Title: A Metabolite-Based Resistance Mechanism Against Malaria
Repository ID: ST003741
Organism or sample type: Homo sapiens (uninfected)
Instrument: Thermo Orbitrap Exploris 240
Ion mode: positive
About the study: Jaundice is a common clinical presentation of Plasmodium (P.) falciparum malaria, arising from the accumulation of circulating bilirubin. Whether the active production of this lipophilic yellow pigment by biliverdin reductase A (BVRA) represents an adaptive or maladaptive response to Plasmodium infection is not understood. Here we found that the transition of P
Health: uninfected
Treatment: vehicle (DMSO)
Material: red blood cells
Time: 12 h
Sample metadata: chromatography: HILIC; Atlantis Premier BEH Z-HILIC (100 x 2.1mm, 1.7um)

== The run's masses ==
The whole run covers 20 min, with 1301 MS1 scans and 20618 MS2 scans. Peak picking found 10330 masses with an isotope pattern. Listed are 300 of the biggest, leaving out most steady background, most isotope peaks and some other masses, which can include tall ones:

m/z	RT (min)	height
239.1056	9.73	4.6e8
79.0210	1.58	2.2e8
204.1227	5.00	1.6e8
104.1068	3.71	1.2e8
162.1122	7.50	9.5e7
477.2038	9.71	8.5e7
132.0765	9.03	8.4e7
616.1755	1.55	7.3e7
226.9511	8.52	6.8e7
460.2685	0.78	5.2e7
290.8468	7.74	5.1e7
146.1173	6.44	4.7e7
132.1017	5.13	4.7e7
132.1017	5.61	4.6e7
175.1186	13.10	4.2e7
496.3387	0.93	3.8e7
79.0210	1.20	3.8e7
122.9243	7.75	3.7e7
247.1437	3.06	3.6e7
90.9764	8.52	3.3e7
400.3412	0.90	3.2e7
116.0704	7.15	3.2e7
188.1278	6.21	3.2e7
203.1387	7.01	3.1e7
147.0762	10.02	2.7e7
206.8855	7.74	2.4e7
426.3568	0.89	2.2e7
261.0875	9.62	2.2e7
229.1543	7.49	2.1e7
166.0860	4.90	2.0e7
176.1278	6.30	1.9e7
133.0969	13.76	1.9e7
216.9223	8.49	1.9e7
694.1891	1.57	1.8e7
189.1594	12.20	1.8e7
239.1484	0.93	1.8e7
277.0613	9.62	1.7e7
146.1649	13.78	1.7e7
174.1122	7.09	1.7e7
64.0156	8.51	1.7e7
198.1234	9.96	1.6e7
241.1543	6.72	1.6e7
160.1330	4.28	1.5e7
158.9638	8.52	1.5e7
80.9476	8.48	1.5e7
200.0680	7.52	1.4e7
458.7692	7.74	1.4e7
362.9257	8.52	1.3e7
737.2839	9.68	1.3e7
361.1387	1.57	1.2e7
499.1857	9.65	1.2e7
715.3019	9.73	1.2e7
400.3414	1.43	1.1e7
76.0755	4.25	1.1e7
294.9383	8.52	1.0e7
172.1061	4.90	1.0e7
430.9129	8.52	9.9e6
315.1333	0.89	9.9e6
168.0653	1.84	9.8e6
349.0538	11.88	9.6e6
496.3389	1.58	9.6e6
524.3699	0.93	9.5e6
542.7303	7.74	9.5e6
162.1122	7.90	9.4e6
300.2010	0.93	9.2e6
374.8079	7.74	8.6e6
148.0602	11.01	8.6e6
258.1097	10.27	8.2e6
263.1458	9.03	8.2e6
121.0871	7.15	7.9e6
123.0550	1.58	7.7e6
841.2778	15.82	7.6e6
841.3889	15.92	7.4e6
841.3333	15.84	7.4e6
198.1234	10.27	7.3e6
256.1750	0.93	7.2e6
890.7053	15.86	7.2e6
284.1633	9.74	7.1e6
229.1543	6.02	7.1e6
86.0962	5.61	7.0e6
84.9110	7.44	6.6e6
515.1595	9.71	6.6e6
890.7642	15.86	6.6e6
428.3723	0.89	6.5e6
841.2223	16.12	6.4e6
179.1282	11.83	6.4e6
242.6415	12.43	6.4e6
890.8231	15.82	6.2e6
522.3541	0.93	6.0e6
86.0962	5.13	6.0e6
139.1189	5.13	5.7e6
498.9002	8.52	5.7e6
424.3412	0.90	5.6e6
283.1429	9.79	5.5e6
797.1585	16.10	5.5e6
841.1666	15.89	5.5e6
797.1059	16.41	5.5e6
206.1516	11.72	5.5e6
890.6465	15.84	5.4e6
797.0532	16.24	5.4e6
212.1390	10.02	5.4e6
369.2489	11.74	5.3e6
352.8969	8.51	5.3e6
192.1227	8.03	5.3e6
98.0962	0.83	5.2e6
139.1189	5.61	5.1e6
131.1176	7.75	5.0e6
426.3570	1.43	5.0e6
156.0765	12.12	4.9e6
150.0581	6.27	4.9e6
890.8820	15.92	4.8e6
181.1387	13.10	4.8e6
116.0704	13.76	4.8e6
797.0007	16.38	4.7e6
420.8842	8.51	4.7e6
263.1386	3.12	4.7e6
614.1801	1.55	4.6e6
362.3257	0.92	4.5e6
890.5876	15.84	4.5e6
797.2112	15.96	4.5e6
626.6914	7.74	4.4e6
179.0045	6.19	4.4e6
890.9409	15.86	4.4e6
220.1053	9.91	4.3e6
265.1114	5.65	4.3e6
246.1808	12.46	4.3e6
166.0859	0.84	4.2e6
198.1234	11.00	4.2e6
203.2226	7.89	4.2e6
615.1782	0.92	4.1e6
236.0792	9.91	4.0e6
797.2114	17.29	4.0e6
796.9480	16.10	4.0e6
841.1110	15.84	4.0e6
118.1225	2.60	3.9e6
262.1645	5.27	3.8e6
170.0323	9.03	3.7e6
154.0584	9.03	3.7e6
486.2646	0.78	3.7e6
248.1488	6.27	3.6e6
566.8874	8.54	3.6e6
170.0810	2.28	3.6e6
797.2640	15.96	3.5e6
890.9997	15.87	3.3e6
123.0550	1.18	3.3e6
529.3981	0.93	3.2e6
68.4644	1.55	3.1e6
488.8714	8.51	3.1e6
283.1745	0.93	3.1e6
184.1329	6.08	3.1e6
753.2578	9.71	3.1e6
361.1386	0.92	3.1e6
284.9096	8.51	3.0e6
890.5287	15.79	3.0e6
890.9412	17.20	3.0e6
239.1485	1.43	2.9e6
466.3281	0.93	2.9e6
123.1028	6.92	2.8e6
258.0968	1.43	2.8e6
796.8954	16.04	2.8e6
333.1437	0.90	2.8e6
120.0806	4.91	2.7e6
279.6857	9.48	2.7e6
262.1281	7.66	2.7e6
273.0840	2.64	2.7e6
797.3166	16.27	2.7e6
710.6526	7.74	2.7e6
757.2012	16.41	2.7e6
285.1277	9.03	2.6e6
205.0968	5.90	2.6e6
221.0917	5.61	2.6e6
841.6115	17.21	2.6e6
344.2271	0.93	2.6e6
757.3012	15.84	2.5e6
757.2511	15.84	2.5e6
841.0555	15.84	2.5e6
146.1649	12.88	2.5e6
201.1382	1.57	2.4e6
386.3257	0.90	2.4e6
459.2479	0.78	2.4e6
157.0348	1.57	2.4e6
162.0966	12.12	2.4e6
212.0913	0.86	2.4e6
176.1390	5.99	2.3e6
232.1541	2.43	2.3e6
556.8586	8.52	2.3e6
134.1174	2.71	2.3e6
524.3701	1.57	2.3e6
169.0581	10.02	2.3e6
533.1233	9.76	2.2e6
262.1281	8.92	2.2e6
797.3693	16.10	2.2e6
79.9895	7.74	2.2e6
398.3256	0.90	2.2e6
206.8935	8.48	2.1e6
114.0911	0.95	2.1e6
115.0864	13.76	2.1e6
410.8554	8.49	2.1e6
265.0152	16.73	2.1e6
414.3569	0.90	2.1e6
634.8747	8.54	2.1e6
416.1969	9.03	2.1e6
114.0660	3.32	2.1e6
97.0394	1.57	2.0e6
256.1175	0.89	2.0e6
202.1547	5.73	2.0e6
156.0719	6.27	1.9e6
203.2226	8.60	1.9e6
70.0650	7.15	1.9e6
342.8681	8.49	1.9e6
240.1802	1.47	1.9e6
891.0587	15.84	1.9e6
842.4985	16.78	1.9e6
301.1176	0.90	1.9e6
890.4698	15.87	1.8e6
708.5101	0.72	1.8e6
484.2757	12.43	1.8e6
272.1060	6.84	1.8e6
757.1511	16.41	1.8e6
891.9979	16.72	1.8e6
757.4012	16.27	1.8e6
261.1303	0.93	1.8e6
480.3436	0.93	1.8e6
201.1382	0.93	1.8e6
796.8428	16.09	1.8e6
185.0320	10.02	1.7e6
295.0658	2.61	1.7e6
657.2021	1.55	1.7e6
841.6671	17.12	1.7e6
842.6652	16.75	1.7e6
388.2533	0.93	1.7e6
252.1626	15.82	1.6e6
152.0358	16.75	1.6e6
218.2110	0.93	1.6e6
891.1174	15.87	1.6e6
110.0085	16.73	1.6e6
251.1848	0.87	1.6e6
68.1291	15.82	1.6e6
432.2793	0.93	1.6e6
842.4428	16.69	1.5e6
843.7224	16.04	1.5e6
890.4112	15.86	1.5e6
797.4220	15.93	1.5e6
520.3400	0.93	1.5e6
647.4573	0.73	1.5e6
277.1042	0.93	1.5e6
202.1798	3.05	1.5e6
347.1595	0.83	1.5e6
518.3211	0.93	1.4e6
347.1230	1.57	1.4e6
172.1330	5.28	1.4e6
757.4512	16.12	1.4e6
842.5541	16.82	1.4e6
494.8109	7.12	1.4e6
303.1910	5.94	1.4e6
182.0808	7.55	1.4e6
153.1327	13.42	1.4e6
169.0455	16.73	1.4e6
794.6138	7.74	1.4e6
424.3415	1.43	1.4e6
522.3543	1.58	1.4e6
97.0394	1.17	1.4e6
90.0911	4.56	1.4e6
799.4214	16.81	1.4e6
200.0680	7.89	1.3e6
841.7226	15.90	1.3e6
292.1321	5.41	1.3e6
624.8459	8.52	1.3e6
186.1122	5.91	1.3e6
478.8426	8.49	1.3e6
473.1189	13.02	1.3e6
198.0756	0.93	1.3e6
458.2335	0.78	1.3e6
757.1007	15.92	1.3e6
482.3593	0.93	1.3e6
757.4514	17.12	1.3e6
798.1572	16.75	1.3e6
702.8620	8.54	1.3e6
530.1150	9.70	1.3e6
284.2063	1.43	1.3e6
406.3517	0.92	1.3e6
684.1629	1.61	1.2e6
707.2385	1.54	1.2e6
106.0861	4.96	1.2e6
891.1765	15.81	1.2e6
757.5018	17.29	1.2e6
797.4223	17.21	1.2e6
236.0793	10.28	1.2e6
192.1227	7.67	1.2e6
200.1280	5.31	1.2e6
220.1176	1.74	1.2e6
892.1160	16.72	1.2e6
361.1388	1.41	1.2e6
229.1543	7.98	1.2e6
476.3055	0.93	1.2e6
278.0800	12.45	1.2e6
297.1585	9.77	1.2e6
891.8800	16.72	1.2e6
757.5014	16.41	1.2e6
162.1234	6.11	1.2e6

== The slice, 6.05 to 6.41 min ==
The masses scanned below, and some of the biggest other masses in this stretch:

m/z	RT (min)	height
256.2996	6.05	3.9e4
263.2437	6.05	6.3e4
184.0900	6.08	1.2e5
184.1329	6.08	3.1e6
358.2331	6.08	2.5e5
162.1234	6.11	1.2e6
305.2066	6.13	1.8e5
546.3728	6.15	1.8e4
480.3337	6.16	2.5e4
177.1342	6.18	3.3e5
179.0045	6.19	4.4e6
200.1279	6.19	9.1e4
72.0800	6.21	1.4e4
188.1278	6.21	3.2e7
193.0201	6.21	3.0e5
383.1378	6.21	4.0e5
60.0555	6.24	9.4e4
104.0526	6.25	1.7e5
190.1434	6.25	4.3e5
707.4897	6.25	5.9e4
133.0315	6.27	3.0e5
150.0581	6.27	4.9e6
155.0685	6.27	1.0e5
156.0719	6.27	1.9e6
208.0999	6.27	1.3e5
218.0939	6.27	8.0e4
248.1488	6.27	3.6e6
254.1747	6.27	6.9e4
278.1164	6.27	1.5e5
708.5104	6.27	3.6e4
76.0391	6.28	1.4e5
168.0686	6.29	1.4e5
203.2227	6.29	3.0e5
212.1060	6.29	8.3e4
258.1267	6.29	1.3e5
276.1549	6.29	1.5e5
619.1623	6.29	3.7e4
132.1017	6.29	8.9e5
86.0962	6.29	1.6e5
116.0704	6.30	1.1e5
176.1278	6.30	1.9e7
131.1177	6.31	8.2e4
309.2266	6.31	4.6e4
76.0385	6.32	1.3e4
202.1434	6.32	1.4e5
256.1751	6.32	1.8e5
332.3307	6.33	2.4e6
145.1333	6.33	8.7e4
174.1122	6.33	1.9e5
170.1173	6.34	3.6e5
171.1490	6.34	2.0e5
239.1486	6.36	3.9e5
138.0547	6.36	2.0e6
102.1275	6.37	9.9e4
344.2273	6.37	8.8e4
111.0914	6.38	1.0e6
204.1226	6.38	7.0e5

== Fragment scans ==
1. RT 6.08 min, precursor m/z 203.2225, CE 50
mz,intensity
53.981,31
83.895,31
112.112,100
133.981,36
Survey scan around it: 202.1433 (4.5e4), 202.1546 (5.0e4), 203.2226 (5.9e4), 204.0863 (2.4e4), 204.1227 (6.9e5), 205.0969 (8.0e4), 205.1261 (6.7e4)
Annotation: Tentative composition C10H27N4+. Some main peaks are unassigned, so the spectrum may be mixed.

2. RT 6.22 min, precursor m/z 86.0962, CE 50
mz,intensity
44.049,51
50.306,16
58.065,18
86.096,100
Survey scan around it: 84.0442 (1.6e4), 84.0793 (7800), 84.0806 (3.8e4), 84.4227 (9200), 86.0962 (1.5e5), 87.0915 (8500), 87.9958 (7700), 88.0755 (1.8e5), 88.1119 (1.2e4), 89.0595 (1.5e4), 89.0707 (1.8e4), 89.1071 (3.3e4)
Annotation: Ion formula C5H12N+; adduct and structure open. May be an in-source fragment.
Peaks:
86.096 C5H12N+ (precursor)
58.065 C3H8N+ loss of C2H4
44.049 C2H6N+ loss of C3H6

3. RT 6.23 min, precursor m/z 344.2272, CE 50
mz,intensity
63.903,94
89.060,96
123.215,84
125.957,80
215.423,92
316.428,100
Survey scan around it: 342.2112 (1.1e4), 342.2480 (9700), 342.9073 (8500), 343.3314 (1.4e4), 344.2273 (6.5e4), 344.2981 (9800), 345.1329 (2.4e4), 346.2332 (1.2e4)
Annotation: Tentative composition C14H34NO8+. Some main peaks are unassigned, so the spectrum may be mixed.

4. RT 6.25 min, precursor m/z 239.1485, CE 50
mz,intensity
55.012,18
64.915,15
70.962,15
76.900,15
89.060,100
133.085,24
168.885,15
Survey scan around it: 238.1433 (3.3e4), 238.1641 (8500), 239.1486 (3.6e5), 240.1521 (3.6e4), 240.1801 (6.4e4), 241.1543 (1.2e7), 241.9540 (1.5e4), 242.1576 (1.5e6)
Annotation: [M+H]+ of C10H22O6; best candidate, uncertain: pentaethylene glycol, OCCOCCOCCOCCOCCO.
Chance of each structure for C10H22O6 [M+H]+:
pentaethylene glycol, OCCOCCOCCOCCOCCO 0.69
not listed 0.31
Peaks:
133.085 C6H13O3+
89.060 C4H9O2+

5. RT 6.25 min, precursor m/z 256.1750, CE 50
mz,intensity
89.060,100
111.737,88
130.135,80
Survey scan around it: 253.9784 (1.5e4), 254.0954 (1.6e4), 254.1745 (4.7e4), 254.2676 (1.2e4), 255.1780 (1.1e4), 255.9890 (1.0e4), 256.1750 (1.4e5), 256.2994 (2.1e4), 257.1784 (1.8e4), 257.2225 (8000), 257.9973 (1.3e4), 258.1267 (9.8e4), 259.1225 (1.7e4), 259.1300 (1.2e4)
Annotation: Ion formula C10H26NO6+; adduct and structure open. Another ion of the same compound would help confirm this.
Peaks:
89.060 C4H9O2+

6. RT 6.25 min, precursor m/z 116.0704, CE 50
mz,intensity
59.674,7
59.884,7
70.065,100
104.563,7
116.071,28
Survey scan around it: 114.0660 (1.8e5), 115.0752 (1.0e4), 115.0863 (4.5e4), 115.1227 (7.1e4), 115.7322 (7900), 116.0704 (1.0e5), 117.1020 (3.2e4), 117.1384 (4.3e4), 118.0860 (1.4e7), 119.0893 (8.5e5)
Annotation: Likely Proline, O=C(O)C1CCCN1 (C5H9NO2, [M+H]+). Likely class: Carboxylic acids and derivatives. A better scan would help confirm this.
Chance of each structure for C5H9NO2 [M+H]+:
Proline, O=C(O)C1CCCN1 0.89
not listed 0.11
Peaks:
116.071 C5H10NO2+ (precursor)
70.065 C4H8N+ pyrrolinium (proline/pyrrolidine immonium)

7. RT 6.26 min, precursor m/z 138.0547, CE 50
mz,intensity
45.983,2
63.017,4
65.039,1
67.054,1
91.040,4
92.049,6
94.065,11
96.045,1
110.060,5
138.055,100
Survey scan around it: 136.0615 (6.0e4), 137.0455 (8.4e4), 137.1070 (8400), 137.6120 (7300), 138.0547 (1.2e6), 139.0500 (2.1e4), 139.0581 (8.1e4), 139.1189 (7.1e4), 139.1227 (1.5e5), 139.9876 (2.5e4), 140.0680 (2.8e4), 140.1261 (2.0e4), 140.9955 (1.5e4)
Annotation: Ion formula C7H8NO2+; adduct and structure open. Likely class: Pyridines and derivatives.
Peaks:
138.055 C7H8NO2+ (precursor)
110.060 C6H8NO+ loss of CO
96.045 C5H6NO+ loss of C2H2O
94.065 C6H8N+ loss of CO2
92.049 C6H6N+ loss of CH2O2
67.054 C5H7+ loss of C2HNO2
65.039 C5H5+ loss of C2H3NO2

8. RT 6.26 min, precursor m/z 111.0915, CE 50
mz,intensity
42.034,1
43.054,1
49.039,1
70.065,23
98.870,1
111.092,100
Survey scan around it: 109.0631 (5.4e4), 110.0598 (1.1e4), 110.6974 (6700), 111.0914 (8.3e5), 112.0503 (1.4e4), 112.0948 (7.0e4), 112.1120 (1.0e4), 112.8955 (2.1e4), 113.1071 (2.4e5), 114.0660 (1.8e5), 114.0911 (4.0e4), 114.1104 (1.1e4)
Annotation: Ion formula C6H11N2+; adduct and structure open.
Peaks:
111.092 C6H11N2+ (precursor)
70.065 C4H8N+ loss of C2H3N
42.034 C2H4N+ loss of C4H7N

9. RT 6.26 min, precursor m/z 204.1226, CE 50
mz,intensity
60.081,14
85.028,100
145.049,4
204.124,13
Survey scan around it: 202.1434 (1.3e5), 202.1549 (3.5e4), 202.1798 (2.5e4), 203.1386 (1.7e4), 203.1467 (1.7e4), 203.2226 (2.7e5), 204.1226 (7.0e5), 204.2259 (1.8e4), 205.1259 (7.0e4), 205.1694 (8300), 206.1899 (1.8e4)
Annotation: Ion formula C9H18NO4+; adduct and structure open. Likely class: Carboxylic acids and derivatives.
Peaks:
204.124 C9H18NO4+ (precursor)
85.028 C4H5O2+
60.081 C3H10N+

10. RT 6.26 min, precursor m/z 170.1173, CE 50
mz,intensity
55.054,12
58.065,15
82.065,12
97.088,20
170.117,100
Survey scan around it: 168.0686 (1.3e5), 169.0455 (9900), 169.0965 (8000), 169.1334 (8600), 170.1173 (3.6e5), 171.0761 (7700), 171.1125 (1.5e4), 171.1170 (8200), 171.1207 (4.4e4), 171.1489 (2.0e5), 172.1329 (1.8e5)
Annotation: Ion formula C9H16NO2+; adduct and structure open.
Peaks:
170.117 C9H16NO2+ (precursor)
82.065 C5H8N+ loss of C4H8O2
58.065 C3H8N+
55.054 C4H7+

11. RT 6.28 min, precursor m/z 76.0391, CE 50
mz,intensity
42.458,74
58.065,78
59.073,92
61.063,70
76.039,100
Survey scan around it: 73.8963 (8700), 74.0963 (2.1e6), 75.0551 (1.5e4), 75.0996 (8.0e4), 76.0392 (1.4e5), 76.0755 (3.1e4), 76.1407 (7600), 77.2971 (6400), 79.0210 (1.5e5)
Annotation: Tentative composition C2H6NO2+. Some main peaks are unassigned, so the spectrum may be mixed.

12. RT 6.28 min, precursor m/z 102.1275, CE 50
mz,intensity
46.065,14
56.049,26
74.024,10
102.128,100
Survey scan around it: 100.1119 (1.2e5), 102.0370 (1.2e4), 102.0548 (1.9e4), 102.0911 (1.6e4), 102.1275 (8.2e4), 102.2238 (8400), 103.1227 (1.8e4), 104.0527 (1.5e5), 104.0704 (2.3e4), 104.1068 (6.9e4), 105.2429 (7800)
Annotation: C6H16N+; most likely C6H15N as [M+H]+. No structure assigned.

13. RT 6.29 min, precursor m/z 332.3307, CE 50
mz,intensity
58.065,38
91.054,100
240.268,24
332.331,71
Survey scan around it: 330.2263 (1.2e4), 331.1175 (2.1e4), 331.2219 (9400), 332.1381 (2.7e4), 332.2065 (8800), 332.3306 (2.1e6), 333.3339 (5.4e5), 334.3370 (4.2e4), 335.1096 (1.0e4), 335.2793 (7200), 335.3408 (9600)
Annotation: [M]+ of C23H42N: Benzyl-dimethyl-tetradecylammonium, CCCCCCCCCCCCCC[N+](C)(C)Cc1ccccc1, or an isomer much like it. Likely class: Benzene and substituted derivatives.
Peaks:
332.331 C23H42N+ (precursor)
240.268 C16H34N+ loss of C7H8
91.054 C7H7+
58.065 C3H8N+

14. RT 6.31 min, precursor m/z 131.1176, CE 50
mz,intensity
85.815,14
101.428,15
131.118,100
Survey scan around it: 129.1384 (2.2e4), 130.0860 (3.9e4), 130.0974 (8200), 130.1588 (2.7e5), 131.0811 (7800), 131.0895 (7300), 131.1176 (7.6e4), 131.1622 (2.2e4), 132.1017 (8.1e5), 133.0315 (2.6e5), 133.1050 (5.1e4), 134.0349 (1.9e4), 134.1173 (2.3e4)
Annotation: Ion formula C6H15N2O+; adduct and structure open. A better scan would help confirm this.

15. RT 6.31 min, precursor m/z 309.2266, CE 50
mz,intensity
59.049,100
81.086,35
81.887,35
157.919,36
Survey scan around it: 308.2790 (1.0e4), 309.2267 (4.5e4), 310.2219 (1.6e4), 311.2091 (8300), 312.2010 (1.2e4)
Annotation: Tentatively PPG (5), CC(O)COC(C)COC(C)COC(C)COC(C)CO or a related isomer (C15H32O6, [M+H]+). Some main peaks are unassigned, so the spectrum may be mixed.

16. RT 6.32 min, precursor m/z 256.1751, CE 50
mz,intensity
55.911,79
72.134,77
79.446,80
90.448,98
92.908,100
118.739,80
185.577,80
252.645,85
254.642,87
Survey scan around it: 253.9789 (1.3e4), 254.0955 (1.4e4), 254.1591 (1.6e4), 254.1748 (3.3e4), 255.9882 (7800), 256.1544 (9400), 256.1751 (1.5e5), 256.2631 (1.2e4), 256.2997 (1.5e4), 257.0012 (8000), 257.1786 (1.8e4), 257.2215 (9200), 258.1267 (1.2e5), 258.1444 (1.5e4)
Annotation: Ion formula C10H26NO6+; adduct and structure open. Another ion of the same compound would help confirm this. Some main peaks are unassigned, so the spectrum may be mixed.

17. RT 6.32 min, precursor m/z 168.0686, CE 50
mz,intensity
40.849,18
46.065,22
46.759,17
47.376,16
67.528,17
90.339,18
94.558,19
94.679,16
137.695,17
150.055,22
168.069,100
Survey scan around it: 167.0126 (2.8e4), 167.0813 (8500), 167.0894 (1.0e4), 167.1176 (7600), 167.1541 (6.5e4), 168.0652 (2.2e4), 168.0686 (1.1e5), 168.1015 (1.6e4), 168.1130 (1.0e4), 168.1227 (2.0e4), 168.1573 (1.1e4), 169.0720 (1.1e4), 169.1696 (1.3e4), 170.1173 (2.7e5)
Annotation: Ion formula C5H14NO3S+; adduct and structure open. A better scan would help confirm this.

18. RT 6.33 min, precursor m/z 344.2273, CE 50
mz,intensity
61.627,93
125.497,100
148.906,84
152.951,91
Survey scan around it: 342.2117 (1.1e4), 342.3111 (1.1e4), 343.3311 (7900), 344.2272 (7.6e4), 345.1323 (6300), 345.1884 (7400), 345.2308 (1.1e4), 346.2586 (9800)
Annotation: Tentative composition C14H34NO8+. A better scan would help confirm this. Some main peaks are unassigned, so the spectrum may be mixed.

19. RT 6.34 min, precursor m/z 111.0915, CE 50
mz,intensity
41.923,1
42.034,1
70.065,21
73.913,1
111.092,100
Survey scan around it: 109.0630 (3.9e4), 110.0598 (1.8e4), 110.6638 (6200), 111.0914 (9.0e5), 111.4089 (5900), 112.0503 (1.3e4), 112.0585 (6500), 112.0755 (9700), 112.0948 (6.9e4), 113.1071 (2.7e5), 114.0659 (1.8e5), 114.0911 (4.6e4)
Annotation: Ion formula C6H11N2+; adduct and structure open.
Peaks:
111.092 C6H11N2+ (precursor)
70.065 C4H8N+ loss of C2H3N
42.034 C2H4N+ loss of C4H7N

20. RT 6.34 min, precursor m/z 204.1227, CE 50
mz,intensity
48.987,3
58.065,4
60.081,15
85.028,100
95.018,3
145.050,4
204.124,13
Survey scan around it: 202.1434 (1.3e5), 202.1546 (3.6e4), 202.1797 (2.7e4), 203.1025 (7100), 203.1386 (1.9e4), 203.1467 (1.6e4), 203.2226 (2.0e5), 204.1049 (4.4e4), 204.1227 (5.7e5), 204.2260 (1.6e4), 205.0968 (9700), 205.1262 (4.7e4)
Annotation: Ion formula C9H18NO4+; adduct and structure open. Likely class: Carboxylic acids and derivatives.
Peaks:
204.124 C9H18NO4+ (precursor)
145.050 C6H9O4+ loss of C3H9N
85.028 C4H5O2+
60.081 C3H10N+

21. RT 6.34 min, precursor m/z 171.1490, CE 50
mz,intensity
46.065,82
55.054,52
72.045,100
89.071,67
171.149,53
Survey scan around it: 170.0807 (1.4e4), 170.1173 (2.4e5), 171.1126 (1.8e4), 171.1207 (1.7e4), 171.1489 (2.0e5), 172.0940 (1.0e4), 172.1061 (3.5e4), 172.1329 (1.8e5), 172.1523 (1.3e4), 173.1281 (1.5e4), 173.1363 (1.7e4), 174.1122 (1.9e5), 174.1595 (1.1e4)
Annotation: Best structure, with high confidence: 3-Cyclohexyl-1,1-dimethylurea, CN(C)C(=O)NC1CCCCC1 (C9H18N2O, [M+H]+). Likely class: Organic carbonic acids and derivatives.
Chance of each structure for C9H18N2O [M+H]+:
3-Cyclohexyl-1,1-dimethylurea, CN(C)C(=O)NC1CCCCC1 0.92
not listed 0.08
Peaks:
171.149 C9H19N2O+ (precursor)
89.071 C3H9N2O+ loss of C6H10
72.045 C3H6NO+ loss of C6H13N
55.054 C4H7+
46.065 C2H8N+

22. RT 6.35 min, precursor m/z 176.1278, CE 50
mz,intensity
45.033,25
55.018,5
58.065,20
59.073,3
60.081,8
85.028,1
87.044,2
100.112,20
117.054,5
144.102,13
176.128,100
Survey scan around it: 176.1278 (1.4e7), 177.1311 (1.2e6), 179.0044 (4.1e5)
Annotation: Ion formula C8H18NO3+; adduct and structure open.
Peaks:
176.128 C8H18NO3+ (precursor)
144.102 C7H14NO2+ loss of CH4O
117.054 C5H9O3+ loss of C3H9N
100.112 C6H14N+ loss of C2H4O3
87.044 C4H7O2+ loss of C4H11NO
85.028 C4H5O2+
60.081 C3H10N+
58.065 C3H8N+
55.018 C3H3O+
45.033 C2H5O+

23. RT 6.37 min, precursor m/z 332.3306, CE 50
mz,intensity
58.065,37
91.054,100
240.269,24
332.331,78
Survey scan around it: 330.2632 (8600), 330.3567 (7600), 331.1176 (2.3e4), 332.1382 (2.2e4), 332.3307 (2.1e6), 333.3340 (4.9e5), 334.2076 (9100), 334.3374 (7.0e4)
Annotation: [M]+ of C23H42N: Benzyl-dimethyl-tetradecylammonium, CCCCCCCCCCCCCC[N+](C)(C)Cc1ccccc1, or an isomer much like it. Likely class: Benzene and substituted derivatives.
Peaks:
332.331 C23H42N+ (precursor)
240.269 C16H34N+ loss of C7H8
91.054 C7H7+
58.065 C3H8N+

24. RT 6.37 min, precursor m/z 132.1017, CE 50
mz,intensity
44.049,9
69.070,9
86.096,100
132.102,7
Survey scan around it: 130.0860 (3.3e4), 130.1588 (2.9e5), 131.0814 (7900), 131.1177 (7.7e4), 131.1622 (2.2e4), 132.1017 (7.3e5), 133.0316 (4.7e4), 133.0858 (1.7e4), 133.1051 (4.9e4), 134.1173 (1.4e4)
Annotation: Ion formula C6H14NO2+; adduct and structure open. Likely class: Carboxylic acids and derivatives.
Peaks:
132.102 C6H14NO2+ (precursor)
86.096 C5H12N+ loss of CH2O2
69.070 C5H9+ loss of CH5NO2
44.049 C2H6N+ loss of C4H8O2

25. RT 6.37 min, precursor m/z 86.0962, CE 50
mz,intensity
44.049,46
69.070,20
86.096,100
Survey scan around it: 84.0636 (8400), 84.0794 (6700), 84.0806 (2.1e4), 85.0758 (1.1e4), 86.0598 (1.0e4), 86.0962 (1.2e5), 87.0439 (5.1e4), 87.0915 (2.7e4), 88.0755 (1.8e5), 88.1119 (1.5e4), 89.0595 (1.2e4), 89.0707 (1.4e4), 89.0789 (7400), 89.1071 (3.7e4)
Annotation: Ion formula C5H12N+; adduct and structure open. May be an in-source fragment.
Peaks:
86.096 C5H12N+ (precursor)
69.070 C5H9+ loss of NH3
44.049 C2H6N+ loss of C3H6

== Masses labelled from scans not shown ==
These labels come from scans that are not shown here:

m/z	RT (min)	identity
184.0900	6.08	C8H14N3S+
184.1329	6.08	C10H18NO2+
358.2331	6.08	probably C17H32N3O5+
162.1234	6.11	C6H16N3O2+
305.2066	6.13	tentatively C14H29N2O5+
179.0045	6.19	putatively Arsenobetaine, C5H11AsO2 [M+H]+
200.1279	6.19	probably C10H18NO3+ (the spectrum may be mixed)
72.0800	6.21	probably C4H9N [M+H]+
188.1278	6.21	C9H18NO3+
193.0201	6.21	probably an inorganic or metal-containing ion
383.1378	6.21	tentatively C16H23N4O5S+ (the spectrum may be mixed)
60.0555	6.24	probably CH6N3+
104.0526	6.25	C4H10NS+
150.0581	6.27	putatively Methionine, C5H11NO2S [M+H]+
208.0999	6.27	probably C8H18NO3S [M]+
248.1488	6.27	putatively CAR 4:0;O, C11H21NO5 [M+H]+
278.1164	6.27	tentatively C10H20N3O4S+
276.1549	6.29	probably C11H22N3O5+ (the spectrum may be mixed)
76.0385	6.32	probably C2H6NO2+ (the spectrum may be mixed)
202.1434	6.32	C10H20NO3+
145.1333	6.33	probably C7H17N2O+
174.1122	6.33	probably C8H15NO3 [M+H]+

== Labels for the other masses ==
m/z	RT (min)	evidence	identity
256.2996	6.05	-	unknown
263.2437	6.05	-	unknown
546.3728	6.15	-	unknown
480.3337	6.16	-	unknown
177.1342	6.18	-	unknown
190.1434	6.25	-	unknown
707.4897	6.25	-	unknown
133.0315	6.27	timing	probably [M+H-NH3]+ of the molecule that gives 150.0581 (putatively Methionine)
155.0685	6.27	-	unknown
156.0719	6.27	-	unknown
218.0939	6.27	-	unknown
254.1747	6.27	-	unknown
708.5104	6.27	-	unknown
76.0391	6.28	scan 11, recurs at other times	tentatively C2H6NO2+ (the spectrum may be mixed) (perhaps background, or a peak's tail)
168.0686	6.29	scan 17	probably C5H14NO3S+
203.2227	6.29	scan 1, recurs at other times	tentatively C10H27N4+ (the spectrum may be mixed) (perhaps background, or a peak's tail)
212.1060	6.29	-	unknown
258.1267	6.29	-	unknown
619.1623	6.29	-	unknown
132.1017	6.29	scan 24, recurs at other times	C6H14NO2+ (perhaps background, or a peak's tail)
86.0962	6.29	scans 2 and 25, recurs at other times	C5H12N+ (perhaps background, or a peak's tail)
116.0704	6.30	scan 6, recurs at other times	likely Proline, C5H9NO2 [M+H]+ (perhaps background, or a peak's tail)
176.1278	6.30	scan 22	C8H18NO3+
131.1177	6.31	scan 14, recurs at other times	probably C6H15N2O+ (perhaps background, or a peak's tail)
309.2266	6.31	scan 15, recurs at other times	tentatively PPG (5) or an isomer, C15H32O6 [M+H]+ (the spectrum may be mixed), usually a lab contaminant (perhaps background, or a peak's tail)
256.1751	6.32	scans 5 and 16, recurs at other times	probably C10H26NO6+ (perhaps background, or a peak's tail)
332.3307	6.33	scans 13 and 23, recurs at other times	Benzyl-dimethyl-tetradecylammonium or an isomer, C23H42N [M]+, usually a lab contaminant (perhaps background, or a peak's tail)
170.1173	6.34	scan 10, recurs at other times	C9H16NO2+ (perhaps background, or a peak's tail)
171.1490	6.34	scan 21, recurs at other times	3-Cyclohexyl-1,1-dimethylurea, C9H18N2O [M+H]+ (perhaps background, or a peak's tail)
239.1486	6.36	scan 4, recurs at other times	tentatively pentaethylene glycol, C10H22O6 [M+H]+, usually a lab contaminant (perhaps background, or a peak's tail)
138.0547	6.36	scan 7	C7H8NO2+
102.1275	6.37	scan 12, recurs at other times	probably C6H15N [M+H]+ (perhaps background, or a peak's tail)
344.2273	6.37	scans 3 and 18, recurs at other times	tentatively C14H34NO8+ (the spectrum may be mixed) (perhaps background, or a peak's tail)
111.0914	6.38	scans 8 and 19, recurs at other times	C6H11N2+ (perhaps background, or a peak's tail)
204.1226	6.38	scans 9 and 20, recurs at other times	C9H18NO4+ (perhaps background, or a peak's tail)

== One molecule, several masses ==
- At 6.27 min, 2 masses probably come from one molecule, putatively Methionine (C5H11NO2S): 150.0581 [M+H]+ and 133.0315 [M+H-NH3]+.